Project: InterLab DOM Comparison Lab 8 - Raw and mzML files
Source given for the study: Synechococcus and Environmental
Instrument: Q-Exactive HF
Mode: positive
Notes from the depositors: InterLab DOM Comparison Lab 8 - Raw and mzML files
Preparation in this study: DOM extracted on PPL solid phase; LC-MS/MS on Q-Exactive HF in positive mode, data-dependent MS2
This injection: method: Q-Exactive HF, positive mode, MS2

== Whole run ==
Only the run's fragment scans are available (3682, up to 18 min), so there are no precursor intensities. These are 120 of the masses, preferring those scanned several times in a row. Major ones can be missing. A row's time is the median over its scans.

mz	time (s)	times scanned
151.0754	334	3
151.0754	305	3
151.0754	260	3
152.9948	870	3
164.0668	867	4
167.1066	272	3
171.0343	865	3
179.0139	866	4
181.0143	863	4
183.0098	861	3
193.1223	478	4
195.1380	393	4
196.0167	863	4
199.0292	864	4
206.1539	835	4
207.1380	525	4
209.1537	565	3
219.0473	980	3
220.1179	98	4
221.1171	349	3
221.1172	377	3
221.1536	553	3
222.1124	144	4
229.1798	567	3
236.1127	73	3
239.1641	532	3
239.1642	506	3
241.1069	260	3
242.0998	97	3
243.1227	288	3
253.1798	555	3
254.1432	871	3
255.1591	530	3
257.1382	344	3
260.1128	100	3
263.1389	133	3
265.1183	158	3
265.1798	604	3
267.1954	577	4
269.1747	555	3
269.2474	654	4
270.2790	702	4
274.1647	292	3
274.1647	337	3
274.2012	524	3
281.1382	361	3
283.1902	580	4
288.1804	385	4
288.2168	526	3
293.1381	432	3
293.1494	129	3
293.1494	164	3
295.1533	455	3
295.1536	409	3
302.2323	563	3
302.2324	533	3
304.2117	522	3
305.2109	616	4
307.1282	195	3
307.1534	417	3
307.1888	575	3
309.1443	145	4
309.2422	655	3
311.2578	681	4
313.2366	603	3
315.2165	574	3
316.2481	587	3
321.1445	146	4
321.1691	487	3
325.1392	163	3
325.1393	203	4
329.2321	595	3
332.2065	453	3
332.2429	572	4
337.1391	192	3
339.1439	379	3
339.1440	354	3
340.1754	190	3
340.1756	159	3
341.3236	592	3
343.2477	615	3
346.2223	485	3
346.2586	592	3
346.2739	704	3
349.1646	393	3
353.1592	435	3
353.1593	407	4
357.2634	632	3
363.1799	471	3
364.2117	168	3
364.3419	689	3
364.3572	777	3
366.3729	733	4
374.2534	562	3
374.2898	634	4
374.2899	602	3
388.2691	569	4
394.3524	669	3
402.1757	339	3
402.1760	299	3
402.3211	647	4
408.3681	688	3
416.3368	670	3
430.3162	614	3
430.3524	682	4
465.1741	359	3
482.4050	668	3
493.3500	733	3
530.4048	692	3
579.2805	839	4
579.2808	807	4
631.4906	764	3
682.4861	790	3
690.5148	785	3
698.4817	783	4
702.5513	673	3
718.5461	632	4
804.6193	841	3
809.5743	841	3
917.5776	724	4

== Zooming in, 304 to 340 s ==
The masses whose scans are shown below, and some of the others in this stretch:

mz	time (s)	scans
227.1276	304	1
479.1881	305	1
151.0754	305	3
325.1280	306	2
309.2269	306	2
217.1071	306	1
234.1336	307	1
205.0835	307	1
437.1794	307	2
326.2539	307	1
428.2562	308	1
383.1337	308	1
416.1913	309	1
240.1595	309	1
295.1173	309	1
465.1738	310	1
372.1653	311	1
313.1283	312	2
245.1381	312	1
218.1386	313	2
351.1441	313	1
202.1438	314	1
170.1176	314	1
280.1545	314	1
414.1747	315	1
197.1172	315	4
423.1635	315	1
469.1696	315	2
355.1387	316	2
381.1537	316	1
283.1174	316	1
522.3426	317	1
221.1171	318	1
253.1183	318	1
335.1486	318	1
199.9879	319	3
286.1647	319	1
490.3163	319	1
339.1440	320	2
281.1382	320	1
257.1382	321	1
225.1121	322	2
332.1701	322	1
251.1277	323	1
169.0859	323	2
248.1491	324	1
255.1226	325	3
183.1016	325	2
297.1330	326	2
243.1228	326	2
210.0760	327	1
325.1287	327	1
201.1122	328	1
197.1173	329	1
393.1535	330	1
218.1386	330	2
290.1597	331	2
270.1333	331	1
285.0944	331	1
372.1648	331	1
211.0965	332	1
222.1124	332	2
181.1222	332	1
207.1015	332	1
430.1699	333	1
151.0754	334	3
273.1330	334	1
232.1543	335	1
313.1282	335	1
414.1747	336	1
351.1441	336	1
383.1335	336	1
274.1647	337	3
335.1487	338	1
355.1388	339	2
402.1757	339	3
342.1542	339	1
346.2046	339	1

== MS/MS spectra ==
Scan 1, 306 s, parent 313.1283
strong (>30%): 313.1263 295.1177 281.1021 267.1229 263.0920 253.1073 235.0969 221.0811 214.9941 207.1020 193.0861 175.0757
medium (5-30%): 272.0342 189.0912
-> C15H21O7+; most likely C15H20O7 as [M+H]+. No structure assigned.
Fragment ions: 175.0757 C11H11O2+; 189.0912 C12H13O2+; 193.0861 C11H13O3+; 207.1020 C12H15O3+; 221.0811 C12H13O4+ (C3H8O3 lost); 235.0969 C13H15O4+ (C2H6O3 lost); 253.1073 C13H17O5+ (C2H4O2 lost); 263.0920 C14H15O5+; 267.1229 C14H19O5+ (CH2O2 lost); 281.1021 C14H17O6+ (CH4O lost); 295.1177 C15H19O6+ (H2O lost); 313.1263 C15H21O7+ precursor

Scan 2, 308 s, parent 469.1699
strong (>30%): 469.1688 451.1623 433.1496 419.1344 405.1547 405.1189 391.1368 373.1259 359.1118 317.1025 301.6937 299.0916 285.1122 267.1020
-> C22H29O11+; most likely C22H28O11 as [M+H]+. No structure assigned.
Fragment ions: 285.1122 C17H17O4+; 317.1025 C17H17O6+; 405.1189 C20H21O9+; 405.1547 C21H25O8+ (CH2O2 + H2O lost); 419.1344 C21H23O9+; 433.1496 C22H25O9+ (2 H2O lost); 451.1623 C22H27O10+ (H2O lost); 469.1688 C22H29O11+ precursor

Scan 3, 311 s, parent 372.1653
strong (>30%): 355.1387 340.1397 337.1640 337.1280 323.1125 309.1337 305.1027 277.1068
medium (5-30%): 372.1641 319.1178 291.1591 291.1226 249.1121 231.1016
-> Ion formula C17H26NO8+; adduct and structure open.
Fragment ions: 231.1016 C14H15O3+; 249.1121 C14H17O4+; 277.1068 C15H17O5+; 291.1226 C16H19O5+; 305.1027 C16H17O6+; 309.1337 C16H21O6+ (CH5NO2 lost); 319.1178 C17H19O6+ (2 H2O + NH3 lost); 323.1125 C16H19O7+; 337.1280 C17H21O7+ (H2O + NH3 lost); 340.1397 C16H22NO7+ (CH4O lost); 355.1387 C17H23O8+ (NH3 lost); 372.1641 C17H26NO8+ precursor

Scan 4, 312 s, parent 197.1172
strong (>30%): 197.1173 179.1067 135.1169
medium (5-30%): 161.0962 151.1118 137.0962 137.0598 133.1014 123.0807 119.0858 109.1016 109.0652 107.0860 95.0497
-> [M+H]+ of C11H16O3, probably Loliolide, CC1(C)CC(O)CC2(C)OC(=O)C=C12. Class: Benzofurans.
Fragment ions: 95.0497 C6H7O+; 107.0860 C8H11+ (C3H6O3 lost); 109.0652 C7H9O+ (C4H8O2 lost); 109.1016 C8H13+ (C3H4O3 lost); 119.0858 C9H11+ (C2H6O3 lost); 123.0807 C8H11O+ (C3H6O2 lost); 133.1014 C10H13+ (CH2O2 + H2O lost); 135.1169 C10H15+ (CH2O3 lost); 137.0598 C8H9O2+ (C3H8O lost); 137.0962 C9H13O+ (C2H4O2 lost); 151.1118 C10H15O+ (CH2O2 lost); 161.0962 C11H13O+ (2 H2O lost); 179.1067 C11H15O2+ (H2O lost); 197.1173 C11H17O3+ precursor
Ranked candidates for C11H16O3 [M+H]+: Loliolide, CC1(C)CC(O)CC2(C)OC(=O)C=C12 0.84; other 0.16

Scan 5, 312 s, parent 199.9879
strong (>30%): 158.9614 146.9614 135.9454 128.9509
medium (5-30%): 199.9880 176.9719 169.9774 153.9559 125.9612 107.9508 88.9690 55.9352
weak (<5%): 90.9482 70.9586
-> Likely inorganic or metal-containing ion.

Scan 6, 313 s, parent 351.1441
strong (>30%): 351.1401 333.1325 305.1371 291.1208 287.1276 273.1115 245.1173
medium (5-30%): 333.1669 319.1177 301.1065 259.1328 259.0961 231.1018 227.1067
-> Mass differences fit CH4O to 319.1177, CH2O2 + H2O to 287.1276. No confident formula. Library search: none.

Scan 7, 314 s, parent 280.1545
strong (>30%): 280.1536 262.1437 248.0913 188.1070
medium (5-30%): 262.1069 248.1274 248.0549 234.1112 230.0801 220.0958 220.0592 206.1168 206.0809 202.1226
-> Ion formula C15H22NO4+; adduct and structure open.
Fragment ions: 188.1070 C12H14NO+ (C3H8O3 lost); 202.1226 C13H16NO+ (C2H6O3 lost); 206.0809 C11H12NO3+ (C4H10O lost); 262.1437 C15H20NO3+ (H2O lost); 280.1536 C15H22NO4+ precursor

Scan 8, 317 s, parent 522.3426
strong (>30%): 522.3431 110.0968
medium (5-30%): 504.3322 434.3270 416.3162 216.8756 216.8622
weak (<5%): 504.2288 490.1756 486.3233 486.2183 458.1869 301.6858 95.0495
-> Best ion formula, uncertain: C29H48NO7+.
Fragment ions: 95.0495 C6H7O+; 110.0968 C7H12N+; 416.3162 C26H42NO3+; 434.3270 C26H44NO4+ (C3H4O3 lost); 486.3233 C29H44NO5+ (2 H2O lost); 504.3322 C29H46NO6+ (H2O lost); 522.3431 C29H48NO7+ precursor

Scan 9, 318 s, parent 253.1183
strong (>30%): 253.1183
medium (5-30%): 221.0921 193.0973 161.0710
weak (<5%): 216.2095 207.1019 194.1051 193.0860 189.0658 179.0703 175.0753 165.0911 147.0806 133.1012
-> C12H17N2O4+; most likely C12H16N2O4 as [M+H]+. No structure assigned.
Fragment ions: 133.1012 C10H13+; 147.0806 C10H11O+; 161.0710 C9H9N2O+ (C3H8O3 lost); 165.0911 C10H13O2+ (C2H4N2O2 lost); 175.0753 C11H11O2+ (CH6N2O2 lost); 179.0703 C10H11O3+ (C2H6N2O lost); 189.0658 C10H9N2O2+; 193.0860 C11H13O3+ (CH4N2O lost); 193.0973 C10H13N2O2+ (C2H4O2 lost); 194.1051 C10H14N2O2+•; 221.0921 C11H13N2O3+ (CH4O lost); 253.1183 C12H17N2O4+ precursor
Ranked candidates for C12H16N2O4 [M+H]+: methyl 3-[5-(3-methoxy-3-oxopropyl)pyrazin-2-yl]propanoate, COC(=O)CCc1cnc(CCC(=O)OC)cn1 0.11; other 0.89

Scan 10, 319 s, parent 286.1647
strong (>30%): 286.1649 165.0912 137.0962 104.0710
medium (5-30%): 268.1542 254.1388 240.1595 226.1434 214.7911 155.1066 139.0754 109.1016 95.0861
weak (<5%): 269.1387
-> Ion formula C14H24NO5+; adduct and structure open.
Fragment ions: 95.0861 C7H11+; 104.0710 C4H10NO2+; 109.1016 C8H13+; 137.0962 C9H13O+; 139.0754 C8H11O2+; 155.1066 C9H15O2+; 165.0912 C10H13O2+; 226.1434 C12H20NO3+ (C2H4O2 lost); 240.1595 C13H22NO3+ (CH2O2 lost); 254.1388 C13H20NO4+ (CH4O lost); 268.1542 C14H22NO4+ (H2O lost); 269.1387 C14H21O5+ (NH3 lost); 286.1649 C14H24NO5+ precursor

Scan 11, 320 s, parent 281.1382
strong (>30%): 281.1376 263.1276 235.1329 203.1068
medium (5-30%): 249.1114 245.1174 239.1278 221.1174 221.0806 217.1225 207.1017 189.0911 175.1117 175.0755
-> Ion formula C15H21O5+; adduct and structure open.
Fragment ions: 175.0755 C11H11O2+; 175.1117 C12H15O+; 189.0911 C12H13O2+ (C3H8O3 lost); 203.1068 C13H15O2+ (C2H6O3 lost); 207.1017 C12H15O3+ (C3H6O2 lost); 217.1225 C14H17O2+ (CH2O2 + H2O lost); 221.0806 C12H13O4+ (C3H8O lost); 221.1174 C13H17O3+ (C2H4O2 lost); 235.1329 C14H19O3+ (CH2O2 lost); 239.1278 C13H19O4+ (C2H2O lost); 245.1174 C15H17O3+ (2 H2O lost); 263.1276 C15H19O4+ (H2O lost); 281.1376 C15H21O5+ precursor

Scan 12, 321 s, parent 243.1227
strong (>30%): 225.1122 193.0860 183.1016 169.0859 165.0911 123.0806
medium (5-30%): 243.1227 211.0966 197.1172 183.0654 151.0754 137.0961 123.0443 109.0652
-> C12H19O5+; most likely C12H18O5 as [M+H]+. No structure assigned.
Fragment ions: 109.0652 C7H9O+; 123.0443 C7H7O2+; 123.0806 C8H11O+; 137.0961 C9H13O+; 151.0754 C9H11O2+ (C3H8O3 lost); 165.0911 C10H13O2+ (C2H6O3 lost); 169.0859 C9H13O3+ (C3H6O2 lost); 183.0654 C9H11O4+ (C3H8O lost); 183.1016 C10H15O3+ (C2H4O2 lost); 193.0860 C11H13O3+; 197.1172 C11H17O3+ (CH2O2 lost); 211.0966 C11H15O4+ (CH4O lost); 225.1122 C12H17O4+ (H2O lost); 243.1227 C12H19O5+ precursor

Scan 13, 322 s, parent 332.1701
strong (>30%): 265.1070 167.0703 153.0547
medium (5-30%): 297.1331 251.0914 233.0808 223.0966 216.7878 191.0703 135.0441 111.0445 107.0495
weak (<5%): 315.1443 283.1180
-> C15H26NO7+; most likely C15H22O7 as [M+NH4]+. No structure assigned.
Fragment ions: 107.0495 C7H7O+; 111.0445 C6H7O2+; 135.0441 C8H7O2+; 153.0547 C8H9O3+; 167.0703 C9H11O3+; 223.0966 C12H15O4+; 233.0808 C13H13O4+; 251.0914 C13H15O5+; 265.1070 C14H17O5+; 283.1180 C14H19O6+; 297.1331 C15H21O6+ (H2O + NH3 lost); 315.1443 C15H23O7+ (NH3 lost)

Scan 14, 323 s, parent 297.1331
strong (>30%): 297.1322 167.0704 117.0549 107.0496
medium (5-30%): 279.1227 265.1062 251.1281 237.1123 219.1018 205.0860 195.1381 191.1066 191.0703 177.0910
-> C15H21O6+; most likely C15H20O6 as [M+H]+. No structure assigned.
Fragment ions: 107.0496 C7H7O+; 117.0549 C5H9O3+; 167.0704 C9H11O3+; 177.0910 C11H13O2+; 191.0703 C11H11O3+; 191.1066 C12H15O2+; 195.1381 C12H19O2+; 205.0860 C12H13O3+ (C3H8O3 lost); 219.1018 C13H15O3+ (C2H6O3 lost); 237.1123 C13H17O4+ (C2H4O2 lost); 251.1281 C14H19O4+ (CH2O2 lost); 279.1227 C15H19O5+ (H2O lost); 297.1322 C15H21O6+ precursor

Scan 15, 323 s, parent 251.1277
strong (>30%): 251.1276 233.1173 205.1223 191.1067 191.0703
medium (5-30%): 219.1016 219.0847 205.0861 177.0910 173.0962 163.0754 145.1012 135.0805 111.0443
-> Ion formula C14H19O4+; adduct and structure open.
Fragment ions: 111.0443 C6H7O2+; 135.0805 C9H11O+; 145.1012 C11H13+; 163.0754 C10H11O2+ (C4H8O2 lost); 173.0962 C12H13O+ (C2H6O3 lost); 177.0910 C11H13O2+ (C3H6O2 lost); 191.0703 C11H11O3+ (C3H8O lost); 191.1067 C12H15O2+ (C2H4O2 lost); 205.0861 C12H13O3+ (C2H6O lost); 205.1223 C13H17O2+ (CH2O2 lost); 219.1016 C13H15O3+ (CH4O lost); 233.1173 C14H17O3+ (H2O lost); 251.1276 C14H19O4+ precursor

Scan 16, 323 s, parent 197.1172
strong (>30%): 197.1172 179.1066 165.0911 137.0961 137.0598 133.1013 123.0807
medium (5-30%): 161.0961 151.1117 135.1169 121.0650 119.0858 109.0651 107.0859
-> Ion formula C11H17O3+; adduct and structure open.
Fragment ions: 107.0859 C8H11+ (C3H6O3 lost); 109.0651 C7H9O+ (C4H8O2 lost); 119.0858 C9H11+ (C2H6O3 lost); 121.0650 C8H9O+ (C3H8O2 lost); 123.0807 C8H11O+ (C3H6O2 lost); 133.1013 C10H13+ (CH2O2 + H2O lost); 135.1169 C10H15+ (CH2O3 lost); 137.0598 C8H9O2+ (C3H8O lost); 137.0961 C9H13O+ (C2H4O2 lost); 151.1117 C10H15O+ (CH2O2 lost); 161.0961 C11H13O+ (2 H2O lost); 165.0911 C10H13O2+ (CH4O lost); 179.1066 C11H15O2+ (H2O lost); 197.1172 C11H17O3+ precursor

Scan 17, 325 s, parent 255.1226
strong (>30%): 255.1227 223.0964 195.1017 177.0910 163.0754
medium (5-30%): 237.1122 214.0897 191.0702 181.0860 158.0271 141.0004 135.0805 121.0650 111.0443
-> Ion formula C13H19O5+; adduct and structure open.
Fragment ions: 111.0443 C6H7O2+; 121.0650 C8H9O+; 135.0805 C9H11O+; 163.0754 C10H11O2+ (C3H8O3 lost); 177.0910 C11H13O2+ (C2H6O3 lost); 181.0860 C10H13O3+ (C3H6O2 lost); 191.0702 C11H11O3+; 195.1017 C11H15O3+ (C2H4O2 lost); 223.0964 C12H15O4+ (CH4O lost); 237.1122 C13H17O4+ (H2O lost); 255.1227 C13H19O5+ precursor

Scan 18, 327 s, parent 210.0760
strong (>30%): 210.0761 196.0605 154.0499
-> Ion formula C10H12NO4+; adduct and structure open.
Fragment ions: 154.0499 C7H8NO3+ (C3H4O lost); 196.0605 C9H10NO4+ (CH2 lost); 210.0761 C10H12NO4+ precursor

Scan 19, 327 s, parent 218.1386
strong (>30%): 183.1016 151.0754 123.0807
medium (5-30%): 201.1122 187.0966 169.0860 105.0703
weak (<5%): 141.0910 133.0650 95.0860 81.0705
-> Ion formula C10H20NO4+; adduct and structure open.
Fragment ions: 105.0703 C8H9+; 123.0807 C8H11O+; 141.0910 C8H13O2+ (C2H7NO2 lost); 151.0754 C9H11O2+; 169.0860 C9H13O3+; 183.1016 C10H15O3+ (H2O + NH3 lost); 187.0966 C9H15O4+ (CH5N lost); 201.1122 C10H17O4+ (NH3 lost)

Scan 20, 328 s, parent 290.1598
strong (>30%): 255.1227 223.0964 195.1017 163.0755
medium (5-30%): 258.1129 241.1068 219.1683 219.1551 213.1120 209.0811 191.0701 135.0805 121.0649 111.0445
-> Ion formula C13H24NO6+; adduct and structure open.
Fragment ions: 111.0445 C6H7O2+; 121.0649 C8H9O+; 135.0805 C9H11O+; 163.0755 C10H11O2+; 191.0701 C11H11O3+; 195.1017 C11H15O3+; 209.0811 C11H13O4+; 213.1120 C11H17O4+ (C2H7NO2 lost); 223.0964 C12H15O4+; 241.1068 C12H17O5+; 255.1227 C13H19O5+ (H2O + NH3 lost)

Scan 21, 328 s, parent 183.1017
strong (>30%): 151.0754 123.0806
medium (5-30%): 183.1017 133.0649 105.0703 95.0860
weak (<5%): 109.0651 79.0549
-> Ion formula C10H15O3+; adduct and structure open.
Fragment ions: 79.0549 C6H7+; 95.0860 C7H11+ (C3H4O3 lost); 105.0703 C8H9+ (C2H6O3 lost); 123.0806 C8H11O+ (C2H4O2 lost); 133.0649 C9H9O+; 151.0754 C9H11O2+ (CH4O lost); 183.1017 C10H15O3+ precursor

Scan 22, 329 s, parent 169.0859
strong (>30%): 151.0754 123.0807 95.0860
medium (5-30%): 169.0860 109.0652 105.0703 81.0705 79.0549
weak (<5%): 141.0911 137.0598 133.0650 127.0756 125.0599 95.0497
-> Ion formula C9H13O3+; adduct and structure open.
Fragment ions: 79.0549 C6H7+ (C3H6O3 lost); 81.0705 C6H9+ (C3H4O3 lost); 95.0860 C7H11+ (C2H2O3 lost); 105.0703 C8H9+ (CH2O2 + H2O lost); 109.0652 C7H9O+ (C2H4O2 lost); 123.0807 C8H11O+ (CH2O2 lost); 137.0598 C8H9O2+ (CH4O lost); 151.0754 C9H11O2+ (H2O lost); 169.0860 C9H13O3+ precursor

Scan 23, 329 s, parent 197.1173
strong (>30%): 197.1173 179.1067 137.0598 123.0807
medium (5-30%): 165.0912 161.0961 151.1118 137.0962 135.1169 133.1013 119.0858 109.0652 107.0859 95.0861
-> Ion formula C11H17O3+; adduct and structure open.
Fragment ions: 95.0861 C7H11+; 107.0859 C8H11+ (C3H6O3 lost); 109.0652 C7H9O+ (C4H8O2 lost); 119.0858 C9H11+ (C2H6O3 lost); 123.0807 C8H11O+ (C3H6O2 lost); 133.1013 C10H13+ (CH2O2 + H2O lost); 135.1169 C10H15+ (CH2O3 lost); 137.0598 C8H9O2+ (C3H8O lost); 137.0962 C9H13O+ (C2H4O2 lost); 151.1118 C10H15O+ (CH2O2 lost); 161.0961 C11H13O+ (2 H2O lost); 165.0912 C10H13O2+ (CH4O lost); 179.1067 C11H15O2+ (H2O lost); 197.1173 C11H17O3+ precursor

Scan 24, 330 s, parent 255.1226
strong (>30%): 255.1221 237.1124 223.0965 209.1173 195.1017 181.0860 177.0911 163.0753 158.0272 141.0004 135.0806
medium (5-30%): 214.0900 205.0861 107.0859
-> Ion formula C13H19O5+; adduct and structure open.
Fragment ions: 107.0859 C8H11+; 135.0806 C9H11O+; 163.0753 C10H11O2+ (C3H8O3 lost); 177.0911 C11H13O2+ (C2H6O3 lost); 181.0860 C10H13O3+ (C3H6O2 lost); 195.1017 C11H15O3+ (C2H4O2 lost); 205.0861 C12H13O3+; 209.1173 C12H17O3+ (CH2O2 lost); 223.0965 C12H15O4+ (CH4O lost); 237.1124 C13H17O4+ (H2O lost); 255.1221 C13H19O5+ precursor

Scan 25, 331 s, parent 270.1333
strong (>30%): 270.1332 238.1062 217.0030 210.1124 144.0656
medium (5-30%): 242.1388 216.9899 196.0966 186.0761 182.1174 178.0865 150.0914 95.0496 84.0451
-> Ion formula C13H20NO5+; adduct and structure open.
Fragment ions: 84.0451 C4H6NO+; 95.0496 C6H7O+; 144.0656 C6H10NO3+; 150.0914 C9H12NO+; 178.0865 C10H12NO2+ (C3H8O3 lost); 182.1174 C10H16NO2+ (C3H4O3 lost); 186.0761 C8H12NO4+ (C5H8O lost); 196.0966 C10H14NO3+ (C3H6O2 lost); 210.1124 C11H16NO3+ (C2H4O2 lost); 242.1388 C12H20NO4+ (CO lost); 270.1332 C13H20NO5+ precursor

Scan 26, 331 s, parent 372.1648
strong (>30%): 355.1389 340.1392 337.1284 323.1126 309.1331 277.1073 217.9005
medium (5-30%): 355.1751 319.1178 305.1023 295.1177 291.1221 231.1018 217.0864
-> Ion formula C17H26NO8+; adduct and structure open.
Fragment ions: 231.1018 C14H15O3+; 277.1073 C15H17O5+; 295.1177 C15H19O6+ (C2H7NO2 lost); 305.1023 C16H17O6+; 309.1331 C16H21O6+ (CH5NO2 lost); 319.1178 C17H19O6+ (2 H2O + NH3 lost); 323.1126 C16H19O7+; 337.1284 C17H21O7+ (H2O + NH3 lost); 340.1392 C16H22NO7+ (CH4O lost); 355.1389 C17H23O8+ (NH3 lost)

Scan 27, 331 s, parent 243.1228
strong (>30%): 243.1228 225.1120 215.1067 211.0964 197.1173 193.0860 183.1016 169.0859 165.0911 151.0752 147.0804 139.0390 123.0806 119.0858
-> C12H19O5+; most likely C12H18O5 as [M+H]+. No structure assigned.
Fragment ions: 119.0858 C9H11+; 123.0806 C8H11O+; 139.0390 C7H7O3+; 147.0804 C10H11O+; 151.0752 C9H11O2+ (C3H8O3 lost); 165.0911 C10H13O2+ (C2H6O3 lost); 169.0859 C9H13O3+ (C3H6O2 lost); 183.1016 C10H15O3+ (C2H4O2 lost); 193.0860 C11H13O3+; 197.1173 C11H17O3+ (CH2O2 lost); 211.0964 C11H15O4+ (CH4O lost); 225.1120 C12H17O4+ (H2O lost); 243.1228 C12H19O5+ precursor

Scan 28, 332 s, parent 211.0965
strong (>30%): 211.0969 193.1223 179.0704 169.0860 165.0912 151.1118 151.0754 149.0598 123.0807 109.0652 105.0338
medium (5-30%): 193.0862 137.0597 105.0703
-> Ion formula C11H15O4+; adduct and structure open.
Fragment ions: 105.0338 C7H5O+; 105.0703 C8H9+; 109.0652 C7H9O+; 123.0807 C8H11O+ (C3H4O3 lost); 137.0597 C8H9O2+ (C3H6O2 lost); 149.0598 C9H9O2+ (C2H6O2 lost); 151.0754 C9H11O2+ (C2H4O2 lost); 165.0912 C10H13O2+ (CH2O2 lost); 169.0860 C9H13O3+ (C2H2O lost); 179.0704 C10H11O3+ (CH4O lost); 193.0862 C11H13O3+ (H2O lost); 211.0969 C11H15O4+ precursor

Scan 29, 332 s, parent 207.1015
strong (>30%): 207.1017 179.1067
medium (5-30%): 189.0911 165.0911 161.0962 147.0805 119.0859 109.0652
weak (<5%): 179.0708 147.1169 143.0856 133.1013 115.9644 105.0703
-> Ion formula C12H15O3+; adduct and structure open.
Fragment ions: 109.0652 C7H9O+ (C5H6O2 lost); 119.0859 C9H11+ (C3H4O3 lost); 133.1013 C10H13+ (C2H2O3 lost); 147.0805 C10H11O+ (C2H4O2 lost); 161.0962 C11H13O+ (CH2O2 lost); 165.0911 C10H13O2+ (C2H2O lost); 179.1067 C11H15O2+ (CO lost); 189.0911 C12H13O2+ (H2O lost); 207.1017 C12H15O3+ precursor

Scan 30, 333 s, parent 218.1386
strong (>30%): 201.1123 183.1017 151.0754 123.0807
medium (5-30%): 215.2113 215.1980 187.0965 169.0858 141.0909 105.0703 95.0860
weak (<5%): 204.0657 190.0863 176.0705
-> Ion formula C10H20NO4+; adduct and structure open.
Fragment ions: 95.0860 C7H11+; 105.0703 C8H9+; 123.0807 C8H11O+; 141.0909 C8H13O2+ (C2H7NO2 lost); 151.0754 C9H11O2+; 169.0858 C9H13O3+; 183.1017 C10H15O3+ (H2O + NH3 lost); 187.0965 C9H15O4+ (CH5N lost); 201.1123 C10H17O4+ (NH3 lost)

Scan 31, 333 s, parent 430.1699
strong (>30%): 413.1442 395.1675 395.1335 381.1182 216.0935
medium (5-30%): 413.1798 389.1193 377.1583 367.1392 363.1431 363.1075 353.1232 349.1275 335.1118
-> C19H28NO10+; most likely C19H24O10 as [M+NH4]+. No structure assigned.
Fragment ions: 216.0935 C17H12+•; 353.1232 C17H21O8+ (C2H7NO2 lost); 363.1075 C18H19O8+; 367.1392 C18H23O8+ (CH5NO2 lost); 381.1182 C18H21O9+; 395.1335 C19H23O9+ (H2O + NH3 lost); 413.1442 C19H25O10+ (NH3 lost)

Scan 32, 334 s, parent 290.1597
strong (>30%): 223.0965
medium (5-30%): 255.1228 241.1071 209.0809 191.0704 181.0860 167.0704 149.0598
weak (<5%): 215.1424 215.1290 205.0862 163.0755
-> Ion formula C13H24NO6+; adduct and structure open.
Fragment ions: 149.0598 C9H9O2+; 163.0755 C10H11O2+; 181.0860 C10H13O3+; 191.0704 C11H11O3+; 209.0809 C11H13O4+; 215.1290 C11H19O4+ (C2H5NO2 lost); 223.0965 C12H15O4+; 241.1071 C12H17O5+; 255.1228 C13H19O5+ (H2O + NH3 lost)

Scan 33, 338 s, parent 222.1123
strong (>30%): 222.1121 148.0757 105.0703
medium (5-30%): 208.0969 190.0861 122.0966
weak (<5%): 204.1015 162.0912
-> Ion formula C12H16NO3+; adduct and structure open. Class: Fatty Acyls.
Fragment ions: 105.0703 C8H9+; 122.0966 C8H12N+; 148.0757 C9H10NO+ (C3H6O2 lost); 190.0861 C11H12NO2+ (CH4O lost); 208.0969 C11H14NO3+ (CH2 lost); 222.1121 C12H16NO3+ precursor

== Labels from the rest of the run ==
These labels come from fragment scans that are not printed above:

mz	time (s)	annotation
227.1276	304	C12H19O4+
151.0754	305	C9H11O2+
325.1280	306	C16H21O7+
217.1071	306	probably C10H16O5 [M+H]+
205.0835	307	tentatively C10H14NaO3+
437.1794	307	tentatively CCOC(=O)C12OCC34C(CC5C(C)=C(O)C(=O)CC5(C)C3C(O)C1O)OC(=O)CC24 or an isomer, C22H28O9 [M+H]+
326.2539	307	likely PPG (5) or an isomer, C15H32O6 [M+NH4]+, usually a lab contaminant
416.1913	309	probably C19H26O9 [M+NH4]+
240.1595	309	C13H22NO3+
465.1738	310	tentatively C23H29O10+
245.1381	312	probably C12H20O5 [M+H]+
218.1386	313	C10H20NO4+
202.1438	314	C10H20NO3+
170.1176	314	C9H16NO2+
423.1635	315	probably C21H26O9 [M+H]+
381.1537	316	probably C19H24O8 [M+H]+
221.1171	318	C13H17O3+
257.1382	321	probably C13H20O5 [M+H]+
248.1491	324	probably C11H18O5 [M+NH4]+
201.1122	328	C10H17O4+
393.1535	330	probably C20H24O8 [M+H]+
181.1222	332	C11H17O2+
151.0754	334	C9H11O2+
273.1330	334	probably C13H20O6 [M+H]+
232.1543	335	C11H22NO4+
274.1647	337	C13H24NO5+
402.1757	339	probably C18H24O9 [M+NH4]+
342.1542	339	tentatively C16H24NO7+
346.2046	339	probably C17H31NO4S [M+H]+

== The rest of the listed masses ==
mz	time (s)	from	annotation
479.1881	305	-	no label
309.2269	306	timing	probably [M+H]+ of the molecule that gives 326.2539 (likely PPG (5) or an isomer), usually a lab contaminant
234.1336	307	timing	probably [M+NH4]+ of the molecule that gives 217.1071 (C10H16O5)
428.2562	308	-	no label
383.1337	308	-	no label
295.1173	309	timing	probably [M+H-H2O]+ of the molecule that gives 313.1283 (C15H20O7)
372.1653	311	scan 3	C17H26NO8+
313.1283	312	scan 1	probably C15H20O7 [M+H]+
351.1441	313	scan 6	no label
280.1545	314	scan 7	C15H22NO4+
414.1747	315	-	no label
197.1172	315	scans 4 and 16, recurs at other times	likely Loliolide, C11H16O3 [M+H]+ (perhaps background, or a peak's tail)
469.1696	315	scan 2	probably C22H28O11 [M+H]+
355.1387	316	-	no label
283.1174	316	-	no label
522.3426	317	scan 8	tentatively C29H48NO7+
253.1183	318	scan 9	probably C12H16N2O4 [M+H]+
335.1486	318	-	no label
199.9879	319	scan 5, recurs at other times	probably an inorganic or metal-containing ion (perhaps background, or a peak's tail)
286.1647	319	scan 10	C14H24NO5+
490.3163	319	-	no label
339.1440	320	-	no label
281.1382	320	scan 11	C15H21O5+
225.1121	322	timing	probably [M+H-H2O]+ of the molecule that gives 243.1228 (C12H18O5)
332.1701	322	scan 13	probably C15H22O7 [M+NH4]+
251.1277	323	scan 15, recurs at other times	C14H19O4+ (perhaps background, or a peak's tail)
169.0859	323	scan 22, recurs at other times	C9H13O3+ (perhaps background, or a peak's tail)
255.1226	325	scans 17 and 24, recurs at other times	C13H19O5+ (perhaps background, or a peak's tail)
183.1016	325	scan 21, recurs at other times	C10H15O3+ (perhaps background, or a peak's tail)
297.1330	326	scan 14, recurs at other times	probably C15H20O6 [M+H]+ (perhaps background, or a peak's tail)
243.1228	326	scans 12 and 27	probably C12H18O5 [M+H]+
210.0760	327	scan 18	C10H12NO4+
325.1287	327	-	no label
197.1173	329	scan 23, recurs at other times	C11H17O3+ (perhaps background, or a peak's tail)
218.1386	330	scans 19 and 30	C10H20NO4+
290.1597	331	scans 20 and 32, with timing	probably [M+NH4]+ of the molecule that gives 273.1330 (C13H20O6)
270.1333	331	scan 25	C13H20NO5+
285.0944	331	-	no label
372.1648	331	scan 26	C17H26NO8+
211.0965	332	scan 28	C11H15O4+
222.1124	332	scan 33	C12H16NO3+
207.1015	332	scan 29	C12H15O3+
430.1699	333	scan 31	probably C19H24O10 [M+NH4]+
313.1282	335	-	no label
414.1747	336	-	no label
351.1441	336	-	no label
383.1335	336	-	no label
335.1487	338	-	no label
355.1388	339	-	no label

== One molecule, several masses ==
- At 306 s, 2 masses probably come from one molecule, C10H16O5: 217.1071 [M+H]+ and 234.1336 [M+NH4]+.
- At 307 s, 2 masses probably come from one molecule, likely PPG (5) or an isomer (C15H32O6), usually a lab contaminant: 326.2539 [M+NH4]+ and 309.2269 [M+H]+.
- At 312 s, 2 masses probably come from one molecule, C15H20O7: 313.1283 [M+H]+ and 295.1173 [M+H-H2O]+.
- At 326 s, 2 masses probably come from one molecule, C12H18O5: 243.1228 [M+H]+ and 225.1121 [M+H-H2O]+.
- At 334 s, 2 masses probably come from one molecule, C13H20O6: 273.1330 [M+H]+ and 290.1597 [M+NH4]+.